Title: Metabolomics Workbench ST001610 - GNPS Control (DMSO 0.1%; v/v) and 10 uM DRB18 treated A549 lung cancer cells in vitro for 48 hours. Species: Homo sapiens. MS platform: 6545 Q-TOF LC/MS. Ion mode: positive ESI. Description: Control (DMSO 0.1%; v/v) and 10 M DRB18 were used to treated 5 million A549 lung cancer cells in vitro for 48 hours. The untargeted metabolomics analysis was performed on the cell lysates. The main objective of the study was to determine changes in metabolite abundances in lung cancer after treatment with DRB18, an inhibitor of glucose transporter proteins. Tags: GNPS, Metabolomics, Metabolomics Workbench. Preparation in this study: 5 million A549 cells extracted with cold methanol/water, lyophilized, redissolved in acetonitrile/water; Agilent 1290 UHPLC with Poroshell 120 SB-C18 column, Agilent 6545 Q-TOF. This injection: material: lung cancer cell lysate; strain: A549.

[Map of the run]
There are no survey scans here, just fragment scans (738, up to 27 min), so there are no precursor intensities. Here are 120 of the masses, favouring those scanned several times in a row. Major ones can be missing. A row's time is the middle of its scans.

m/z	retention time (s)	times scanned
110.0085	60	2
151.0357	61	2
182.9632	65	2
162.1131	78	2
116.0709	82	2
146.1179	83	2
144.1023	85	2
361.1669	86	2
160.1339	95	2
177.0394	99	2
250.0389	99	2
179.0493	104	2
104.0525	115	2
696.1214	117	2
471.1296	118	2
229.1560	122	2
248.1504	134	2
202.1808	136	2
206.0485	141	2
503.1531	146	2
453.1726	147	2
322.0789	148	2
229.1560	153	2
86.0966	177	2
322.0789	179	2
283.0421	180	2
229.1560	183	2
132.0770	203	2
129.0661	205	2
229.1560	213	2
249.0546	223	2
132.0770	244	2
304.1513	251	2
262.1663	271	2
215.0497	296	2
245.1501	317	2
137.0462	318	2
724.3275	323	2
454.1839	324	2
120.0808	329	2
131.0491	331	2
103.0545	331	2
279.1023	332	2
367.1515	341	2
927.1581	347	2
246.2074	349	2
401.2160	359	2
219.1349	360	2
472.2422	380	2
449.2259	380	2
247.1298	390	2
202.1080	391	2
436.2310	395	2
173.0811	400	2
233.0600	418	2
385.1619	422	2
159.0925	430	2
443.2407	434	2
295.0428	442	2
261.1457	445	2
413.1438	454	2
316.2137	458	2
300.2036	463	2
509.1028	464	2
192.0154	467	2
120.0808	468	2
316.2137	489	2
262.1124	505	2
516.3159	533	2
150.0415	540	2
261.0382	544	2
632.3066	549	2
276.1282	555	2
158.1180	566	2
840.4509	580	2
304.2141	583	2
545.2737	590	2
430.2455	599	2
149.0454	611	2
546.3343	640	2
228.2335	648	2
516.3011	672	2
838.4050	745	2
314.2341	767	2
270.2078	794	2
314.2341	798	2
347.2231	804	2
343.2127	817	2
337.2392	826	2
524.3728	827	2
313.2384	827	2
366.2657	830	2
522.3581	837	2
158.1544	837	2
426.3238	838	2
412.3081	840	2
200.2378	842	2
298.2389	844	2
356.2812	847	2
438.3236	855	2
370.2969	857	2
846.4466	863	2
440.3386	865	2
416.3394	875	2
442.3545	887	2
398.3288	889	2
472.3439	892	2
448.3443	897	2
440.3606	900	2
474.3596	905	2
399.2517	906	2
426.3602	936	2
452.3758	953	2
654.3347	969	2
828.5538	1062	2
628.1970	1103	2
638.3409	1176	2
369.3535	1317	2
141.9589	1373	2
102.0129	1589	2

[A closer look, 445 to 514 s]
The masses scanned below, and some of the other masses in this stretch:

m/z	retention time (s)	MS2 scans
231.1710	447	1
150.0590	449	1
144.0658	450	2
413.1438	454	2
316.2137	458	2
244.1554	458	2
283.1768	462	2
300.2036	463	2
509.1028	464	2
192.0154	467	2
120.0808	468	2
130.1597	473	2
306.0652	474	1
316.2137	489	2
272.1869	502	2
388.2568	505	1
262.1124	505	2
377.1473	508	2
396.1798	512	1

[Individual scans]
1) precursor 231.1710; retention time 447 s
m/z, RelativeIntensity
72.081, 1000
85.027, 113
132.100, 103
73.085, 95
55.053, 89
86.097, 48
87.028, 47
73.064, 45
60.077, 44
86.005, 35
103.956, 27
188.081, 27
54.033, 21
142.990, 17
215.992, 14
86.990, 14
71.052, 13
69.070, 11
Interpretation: Tentative composition C11H23N2O3+. (p = 0.72). Likely class: Carboxylic acids and derivatives. A better scan would help confirm this.
Chance of each structure for C11H22N2O3 [M+H]+:
ValylIsoleucine, CCC(C)C(NC(=O)C(N)C(C)C)C(=O)O (14%)
Valylleucine, CC(C)CC(NC(=O)C(N)C(C)C)C(=O)O (3%)
something else (83%)
Assigned peaks:
72.081 C4H10N+ (C7H13NO3 lost)
85.027 C4H5O2+ (C7H18N2O lost)
86.097 C5H12N+ (C6H11NO3 lost)

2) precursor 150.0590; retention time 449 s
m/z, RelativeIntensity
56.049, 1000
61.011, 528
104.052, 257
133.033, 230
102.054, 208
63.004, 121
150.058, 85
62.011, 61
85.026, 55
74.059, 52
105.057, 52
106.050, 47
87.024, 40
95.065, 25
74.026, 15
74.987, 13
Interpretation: Neutral formula C5H11NO2S ([M+H]+); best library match Methionine, SMILES CSCCC(N)C(=O)O. Belongs to Carboxylic acids and derivatives.
Assigned peaks:
56.049 C3H6N+ (C2H6O2S lost)
61.011 C2H5S+ (C3H7NO2 lost)
74.059 C3H8NO+ (C2H4OS lost)
102.054 C4H8NO2+ (CH4S lost)
104.052 C4H10NS+ (CH2O2 lost)
133.033 C5H9O2S+ (NH3 lost)
150.058 C5H12NO2S+ precursor

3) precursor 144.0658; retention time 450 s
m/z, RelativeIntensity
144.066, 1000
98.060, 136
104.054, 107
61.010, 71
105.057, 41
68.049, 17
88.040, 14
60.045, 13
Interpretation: Composition C6H10NO3+; not identified further. A better scan would help confirm this.

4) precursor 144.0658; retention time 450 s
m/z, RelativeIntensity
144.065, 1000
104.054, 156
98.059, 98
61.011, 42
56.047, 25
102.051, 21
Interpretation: Tentative composition C6H10NO3+. A better scan would help confirm this.

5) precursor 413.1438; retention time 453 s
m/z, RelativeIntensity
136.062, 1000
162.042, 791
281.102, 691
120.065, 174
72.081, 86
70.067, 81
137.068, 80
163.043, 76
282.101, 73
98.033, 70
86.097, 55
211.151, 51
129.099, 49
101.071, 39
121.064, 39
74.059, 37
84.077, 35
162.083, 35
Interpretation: Tentative: N6-Threonylcarbamoyladenosine (C15H20N6O8, [M+H]+), CC(O)C(NC(=O)Nc1ncnc2c1ncn2C1OC(CO)C(O)C1O)C(=O)O, or a close isomer. Class: Nucleosides, nucleotides, and analogues / Purine nucleosides.
Assigned peaks:
74.059 C3H8NO+
120.065 C4H10NO3+
136.062 C5H6N5+
162.042 C8H6N2O2+•

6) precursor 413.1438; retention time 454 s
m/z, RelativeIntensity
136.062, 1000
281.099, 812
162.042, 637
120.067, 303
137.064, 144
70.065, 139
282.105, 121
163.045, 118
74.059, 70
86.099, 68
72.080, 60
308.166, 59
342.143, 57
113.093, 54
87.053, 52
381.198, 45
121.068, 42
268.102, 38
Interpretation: Level 3: C15H20N6O8 | [M+H]+ | N6-Threonylcarbamoyladenosine or isomer | CC(O)C(NC(=O)Nc1ncnc2c1ncn2C1OC(CO)C(O)C1O)C(=O)O. Belongs to Purine nucleosides.
Assigned peaks:
74.059 C3H8NO+
120.067 C7H8N2+•
136.062 C5H6N5+
162.042 C6H4N5O+
281.099 C10H13N6O4+ (C5H8O4 lost)

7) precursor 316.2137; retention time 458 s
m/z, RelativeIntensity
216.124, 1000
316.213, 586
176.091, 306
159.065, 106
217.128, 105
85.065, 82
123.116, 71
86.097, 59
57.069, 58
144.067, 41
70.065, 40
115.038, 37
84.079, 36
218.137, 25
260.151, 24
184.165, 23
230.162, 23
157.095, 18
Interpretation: Tentative composition C16H30NO5+. This spectrum alone may not be enough to confirm it.

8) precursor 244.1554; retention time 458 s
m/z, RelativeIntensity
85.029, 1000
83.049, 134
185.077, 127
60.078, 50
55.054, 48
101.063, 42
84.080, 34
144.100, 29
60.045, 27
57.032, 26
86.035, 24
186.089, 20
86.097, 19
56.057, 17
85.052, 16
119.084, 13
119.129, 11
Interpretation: C12H22NO4, seen as [M]+: CAR 5:1. The chain is known only by its carbons and double bonds. Compound class: acylcarnitine.
Assigned peaks:
55.054 C4H7+ (C8H15NO4 lost)
83.049 C5H7O+ (C7H15NO3 lost)
84.080 C5H10N+ (C7H12O4 lost)
85.029 C4H5O2+ (C8H17NO2 lost)

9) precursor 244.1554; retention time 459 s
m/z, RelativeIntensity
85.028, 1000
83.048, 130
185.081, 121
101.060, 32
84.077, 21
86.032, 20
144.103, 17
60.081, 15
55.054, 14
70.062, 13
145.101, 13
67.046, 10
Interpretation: Lipid CAR 5:1 (C12H22NO4, [M]+), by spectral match. Double-bond position and branching are not determined. (acylcarnitine).
Assigned peaks:
55.054 C4H7+ (C8H15NO4 lost)
60.081 C3H10N+ (C9H12O4 lost)
83.048 C5H7O+ (C7H15NO3 lost)
85.028 C4H5O2+ (C8H17NO2 lost)
101.060 C5H9O2+ (C7H13NO2 lost)
144.103 C7H14NO2+ (C5H8O2 lost)
185.081 C9H13O4+ (C3H9N lost)

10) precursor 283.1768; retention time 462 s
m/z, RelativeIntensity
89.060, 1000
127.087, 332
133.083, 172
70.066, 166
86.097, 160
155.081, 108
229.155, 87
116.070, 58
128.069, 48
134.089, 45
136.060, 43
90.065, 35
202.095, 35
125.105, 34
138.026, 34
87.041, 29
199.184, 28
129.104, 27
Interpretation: Fragments with one fitting formula: 89.060 C4H9O2+, 86.097 C5H12N+, 70.066 C4H8N+. Possible markers: 89.060 (polyethylene glycol unit), 86.097 (leucine or isoleucine immonium), 70.066 (proline immonium).

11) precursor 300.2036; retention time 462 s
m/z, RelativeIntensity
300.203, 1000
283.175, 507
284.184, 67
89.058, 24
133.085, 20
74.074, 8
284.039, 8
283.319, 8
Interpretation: Hexaethylene glycol, OCCOCCOCCOCCOCCOCCO; C12H26O7, [M+NH4]+. No standard was run. (p = 0.95). Likely class: Organooxygen compounds.
Chance of each structure for C12H26O7 [M+NH4]+:
Hexaethylene glycol, OCCOCCOCCOCCOCCOCCO (95%)
something else (5%)
Assigned peaks:
283.175 C12H27O7+ (NH3 lost)
300.203 C12H30NO7+ precursor

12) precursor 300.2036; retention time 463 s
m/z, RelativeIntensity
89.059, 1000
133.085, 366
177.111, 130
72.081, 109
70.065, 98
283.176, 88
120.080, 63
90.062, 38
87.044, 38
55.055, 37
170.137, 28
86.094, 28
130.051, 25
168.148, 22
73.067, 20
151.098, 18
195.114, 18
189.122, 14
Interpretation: Hexaethylene glycol, OCCOCCOCCOCCOCCOCCO; C12H26O7, [M+NH4]+. No standard was run. (p = 0.90). Likely class: Organooxygen compounds.
Chance of each structure for C12H26O7 [M+NH4]+:
Hexaethylene glycol, OCCOCCOCCOCCOCCOCCO (90%)
something else (10%)
Assigned peaks:
89.059 C4H9O2+
133.085 C6H13O3+
283.176 C12H27O7+ (NH3 lost)

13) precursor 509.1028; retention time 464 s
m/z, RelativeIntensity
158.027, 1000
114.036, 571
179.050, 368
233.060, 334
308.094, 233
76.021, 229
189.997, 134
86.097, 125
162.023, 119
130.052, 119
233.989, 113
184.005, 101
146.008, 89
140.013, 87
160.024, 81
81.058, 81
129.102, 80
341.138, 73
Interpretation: Fragments with one fitting formula: 86.097 C5H12N+.

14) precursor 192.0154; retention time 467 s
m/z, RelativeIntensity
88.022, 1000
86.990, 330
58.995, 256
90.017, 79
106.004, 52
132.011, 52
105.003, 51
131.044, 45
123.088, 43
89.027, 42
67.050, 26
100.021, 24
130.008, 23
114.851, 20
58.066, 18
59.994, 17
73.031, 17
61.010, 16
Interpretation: Ion C6H10NO2S2+, likely [M+H]+ of C6H9NO2S2; structure open. (p = 0.73). Likely class: Carboxylic acids and derivatives.
Chance of each structure for C6H9NO2S2 [M+H]+:
O=C(O)C1CSC2CSCN21 (in silico) (7%)
O=C(O)C1CSC(CCS)=N1 (in silico) (4%)
something else (89%)
Assigned peaks:
58.995 C2H3S+ (C4H7NO2S lost)
86.990 C3H3OS+ (C3H7NOS lost)
88.022 C3H6NS+ (C3H4O2S lost)
132.011 C4H6NO2S+ (C2H4S lost)

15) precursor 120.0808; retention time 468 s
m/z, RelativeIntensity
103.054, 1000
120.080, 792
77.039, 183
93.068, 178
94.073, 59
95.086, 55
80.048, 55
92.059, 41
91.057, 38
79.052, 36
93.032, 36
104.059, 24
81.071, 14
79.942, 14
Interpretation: Tentative composition C8H10N+. A better scan would help confirm this. (p = 0.90).
Assigned peaks:
77.039 C6H5+ (C2H5N lost)
103.054 C8H7+ (NH3 lost)
120.080 C8H10N+ precursor

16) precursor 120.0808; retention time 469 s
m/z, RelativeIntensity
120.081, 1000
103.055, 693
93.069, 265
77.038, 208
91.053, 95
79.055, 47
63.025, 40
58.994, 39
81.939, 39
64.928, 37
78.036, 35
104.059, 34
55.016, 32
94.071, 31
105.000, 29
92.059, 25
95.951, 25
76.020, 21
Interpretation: Composition C8H10N+; not identified further. A better scan would help confirm this. (p = 0.90).
Assigned peaks:
77.038 C6H5+ (C2H5N lost)
79.055 C6H7+ (C2H3N lost)
93.069 C7H9+ (HCN lost)
103.055 C8H7+ (NH3 lost)
120.081 C8H10N+ precursor

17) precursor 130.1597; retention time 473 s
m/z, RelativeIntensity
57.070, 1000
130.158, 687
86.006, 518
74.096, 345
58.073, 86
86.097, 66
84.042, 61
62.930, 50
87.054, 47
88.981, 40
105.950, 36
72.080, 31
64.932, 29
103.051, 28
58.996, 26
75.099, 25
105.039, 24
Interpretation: Composition C8H20N+; not identified further. (p = 0.98). Likely class: Organonitrogen compounds.
Assigned peaks:
57.070 C4H9+ (C4H11N lost)
74.096 C4H12N+ (C4H8 lost)
86.097 C5H12N+ (C3H8 lost)
130.158 C8H20N+ precursor

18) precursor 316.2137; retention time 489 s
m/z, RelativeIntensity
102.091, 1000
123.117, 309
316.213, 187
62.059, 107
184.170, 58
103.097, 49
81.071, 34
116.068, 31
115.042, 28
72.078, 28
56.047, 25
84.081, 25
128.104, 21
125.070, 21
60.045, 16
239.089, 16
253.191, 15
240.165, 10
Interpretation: Ion C16H30NO5+, likely [M+H]+ of C16H29NO5; structure open. (p = 0.90). Likely class: Fatty Acyls.
Chance of each structure for C16H29NO5 [M+H]+:
COC(=O)CCC(=O)OCCN1C(C)(C)CC(O)CC1(C)C (11%)
CC1(C)CC(OC(=O)CCCC(=O)O)CC(C)(C)N1CCO (in silico) (3%)
COC(=O)CCC(=O)OC1CC(C)(C)N(CCO)C(C)(C)C1 (in silico) (3%)
something else (83%)
Assigned peaks:
102.091 C5H12NO+
123.117 C9H15+ (C7H15NO5 lost)
184.170 C11H22NO+ (C5H8O4 lost)
316.213 C16H30NO5+ precursor

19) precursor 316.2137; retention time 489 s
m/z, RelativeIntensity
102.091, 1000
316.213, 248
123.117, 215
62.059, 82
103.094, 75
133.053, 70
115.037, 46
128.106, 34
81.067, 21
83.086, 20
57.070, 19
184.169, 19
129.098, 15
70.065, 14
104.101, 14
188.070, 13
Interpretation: Ion C16H30NO5+, likely [M+H]+ of C16H29NO5; structure open. (p = 0.90). Likely class: Fatty Acyls.
Chance of each structure for C16H29NO5 [M+H]+:
COC(=O)CCC(=O)OCCN1C(C)(C)CC(O)CC1(C)C (11%)
CC1(C)CC(OC(=O)CCCC(=O)O)CC(C)(C)N1CCO (in silico) (3%)
COC(=O)CCC(=O)OC1CC(C)(C)N(CCO)C(C)(C)C1 (in silico) (3%)
something else (83%)
Assigned peaks:
62.059 C2H8NO+
102.091 C5H12NO+
123.117 C9H15+ (C7H15NO5 lost)
316.213 C16H30NO5+ precursor

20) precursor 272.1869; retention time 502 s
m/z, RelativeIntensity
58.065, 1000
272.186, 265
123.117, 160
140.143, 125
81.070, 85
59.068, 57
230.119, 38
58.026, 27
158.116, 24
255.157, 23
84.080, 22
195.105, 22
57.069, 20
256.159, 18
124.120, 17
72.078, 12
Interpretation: Ion C14H26NO4+, likely [M+H]+ of C14H25NO4; structure open. (p = 0.96). Likely class: Fatty Acyls.
Chance of each structure for C14H25NO4 [M+H]+:
COC(=O)CCC(=O)OC1CC(C)(C)NC(C)(C)C1 (25%)
CC1(C)CC(OC(=O)CCCC(=O)O)CC(C)(C)N1 (23%)
CC(CC(=O)OC1CC(C)(C)NC(C)(C)C1)C(=O)O (4%)
something else (48%)
Assigned peaks:
58.065 C3H8N+
81.070 C6H9+ (C8H17NO4 lost)
123.117 C9H15+ (C5H11NO4 lost)
140.143 C9H18N+ (C5H8O4 lost)
272.186 C14H26NO4+ precursor

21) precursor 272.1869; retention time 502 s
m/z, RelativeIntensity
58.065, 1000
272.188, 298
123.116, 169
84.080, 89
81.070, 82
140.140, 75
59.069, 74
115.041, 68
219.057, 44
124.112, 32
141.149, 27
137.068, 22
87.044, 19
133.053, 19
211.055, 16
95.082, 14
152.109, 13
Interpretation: Ion C14H26NO4+, likely [M+H]+ of C14H25NO4; structure open. (p = 0.97). Likely class: Fatty Acyls.
Chance of each structure for C14H25NO4 [M+H]+:
COC(=O)CCC(=O)OC1CC(C)(C)NC(C)(C)C1 (25%)
CC1(C)CC(OC(=O)CCCC(=O)O)CC(C)(C)N1 (23%)
CC(CC(=O)OC1CC(C)(C)NC(C)(C)C1)C(=O)O (4%)
something else (48%)
Assigned peaks:
58.065 C3H8N+
81.070 C6H9+ (C8H17NO4 lost)
84.080 C5H10N+ (C9H16O4 lost)
123.116 C9H15+ (C5H11NO4 lost)
272.188 C14H26NO4+ precursor

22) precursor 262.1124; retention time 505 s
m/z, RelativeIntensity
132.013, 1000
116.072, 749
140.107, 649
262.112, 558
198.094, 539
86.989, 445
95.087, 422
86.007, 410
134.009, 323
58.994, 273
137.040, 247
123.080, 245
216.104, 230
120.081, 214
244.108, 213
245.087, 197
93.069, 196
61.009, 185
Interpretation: Composition C11H20NO4S+; not identified further. A better scan would help confirm this.

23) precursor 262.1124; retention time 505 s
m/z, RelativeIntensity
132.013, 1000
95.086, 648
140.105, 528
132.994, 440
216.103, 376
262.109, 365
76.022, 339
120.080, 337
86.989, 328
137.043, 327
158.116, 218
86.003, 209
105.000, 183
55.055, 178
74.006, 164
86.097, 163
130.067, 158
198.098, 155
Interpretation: Ion C11H20NO4S+, likely [M+H]+ of C11H19NO4S; structure open.

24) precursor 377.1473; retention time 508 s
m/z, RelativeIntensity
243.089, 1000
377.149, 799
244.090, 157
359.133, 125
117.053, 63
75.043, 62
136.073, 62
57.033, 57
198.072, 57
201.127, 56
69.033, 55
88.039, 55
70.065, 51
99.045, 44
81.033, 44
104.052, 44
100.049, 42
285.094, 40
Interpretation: C17H20N4O6, [M+H]+: Riboflavin or an isomer (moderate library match). Cc1cc2nc3c(=O)[nH]c(=O)nc-3n(CC(O)C(O)C(O)CO)c2cc1C. (Organoheterocyclic compounds > Pteridines and derivatives).
Assigned peaks:
57.033 C3H5O+
69.033 C4H5O+
75.043 C3H7O2+
81.033 C5H5O+
243.089 C14H13NO3+•
359.133 C17H19N4O5+ (H2O lost)
377.149 C17H21N4O6+ precursor

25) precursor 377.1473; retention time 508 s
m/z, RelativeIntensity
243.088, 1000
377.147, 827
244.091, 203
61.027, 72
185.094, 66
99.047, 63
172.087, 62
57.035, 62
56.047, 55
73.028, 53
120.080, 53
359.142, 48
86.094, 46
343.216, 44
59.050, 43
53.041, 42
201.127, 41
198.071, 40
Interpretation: Tentatively Riboflavin, Cc1cc2nc3c(=O)[nH]c(=O)nc-3n(CC(O)C(O)C(O)CO)c2cc1C (C17H20N4O6, [M+H]+). (p = 0.58). Likely class: Pteridines and derivatives.
Chance of each structure for C17H20N4O6 [M+H]+:
Riboflavin, Cc1cc2nc3c(=O)[nH]c(=O)nc-3n(CC(O)C(O)C(O)CO)c2cc1C (58%)
Cc1ccc2c(nc3c(=O)[nH]c(=O)nc-3n2CC(O)C(O)C(O)CO)c1C (7%)
Cc1ccc2nc3c(=O)[nH]c(=O)nc-3n(CC(O)C(O)C(O)CO)c2c1C (4%)
something else (31%)
Assigned peaks:
59.050 C3H7O+
73.028 C3H5O2+
172.087 C10H10N3+
201.127 C14H17O+ (C3H4N4O5 lost)
243.088 C12H11N4O2+ (C5H10O4 lost)
377.147 C17H21N4O6+ precursor

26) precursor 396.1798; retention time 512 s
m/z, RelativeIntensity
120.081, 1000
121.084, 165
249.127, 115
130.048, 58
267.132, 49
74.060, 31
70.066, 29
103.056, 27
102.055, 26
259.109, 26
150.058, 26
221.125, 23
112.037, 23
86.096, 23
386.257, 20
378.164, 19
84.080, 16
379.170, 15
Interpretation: Tentatively Phe-Glu-Thr, CC(O)C(NC(=O)C(CCC(=O)O)NC(=O)C(N)Cc1ccccc1)C(=O)O or a related isomer (C18H25N3O7, [M+H]+). (p = 0.51).
Assigned peaks:
120.081 C8H10N+
249.127 C16H15N3+•

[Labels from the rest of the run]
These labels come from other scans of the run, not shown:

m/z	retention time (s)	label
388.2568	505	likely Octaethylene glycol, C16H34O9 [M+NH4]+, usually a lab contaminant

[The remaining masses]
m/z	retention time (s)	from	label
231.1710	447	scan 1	tentatively C11H23N2O3+
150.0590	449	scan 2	putatively Methionine, C5H11NO2S [M+H]+
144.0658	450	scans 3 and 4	probably C6H10NO3+
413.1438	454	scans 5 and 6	tentatively N6-Threonylcarbamoyladenosine or an isomer, C15H20N6O8 [M+H]+
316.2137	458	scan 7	tentatively C16H30NO5+
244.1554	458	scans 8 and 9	putatively CAR 5:1, C12H22NO4 [M]+
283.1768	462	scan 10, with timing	probably [M+H]+ of the molecule that gives 300.2036 (Hexaethylene glycol), usually a lab contaminant
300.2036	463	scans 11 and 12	Hexaethylene glycol, C12H26O7 [M+NH4]+, usually a lab contaminant
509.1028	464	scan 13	unknown
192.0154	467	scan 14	probably C6H9NO2S2 [M+H]+
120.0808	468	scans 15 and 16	tentatively C8H10N+
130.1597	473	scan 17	C8H20N+
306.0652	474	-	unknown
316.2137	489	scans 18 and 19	probably C16H29NO5 [M+H]+
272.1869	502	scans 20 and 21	probably C14H25NO4 [M+H]+
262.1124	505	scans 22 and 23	probably C11H19NO4S [M+H]+
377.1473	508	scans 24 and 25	tentatively Riboflavin or an isomer, C17H20N4O6 [M+H]+
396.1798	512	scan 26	tentatively Phe-Glu-Thr or an isomer, C18H25N3O7 [M+H]+

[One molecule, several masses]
- At 463 s, 2 masses probably come from one molecule, Hexaethylene glycol (C12H26O7), usually a lab contaminant: 300.2036 [M+NH4]+ and 283.1768 [M+H]+.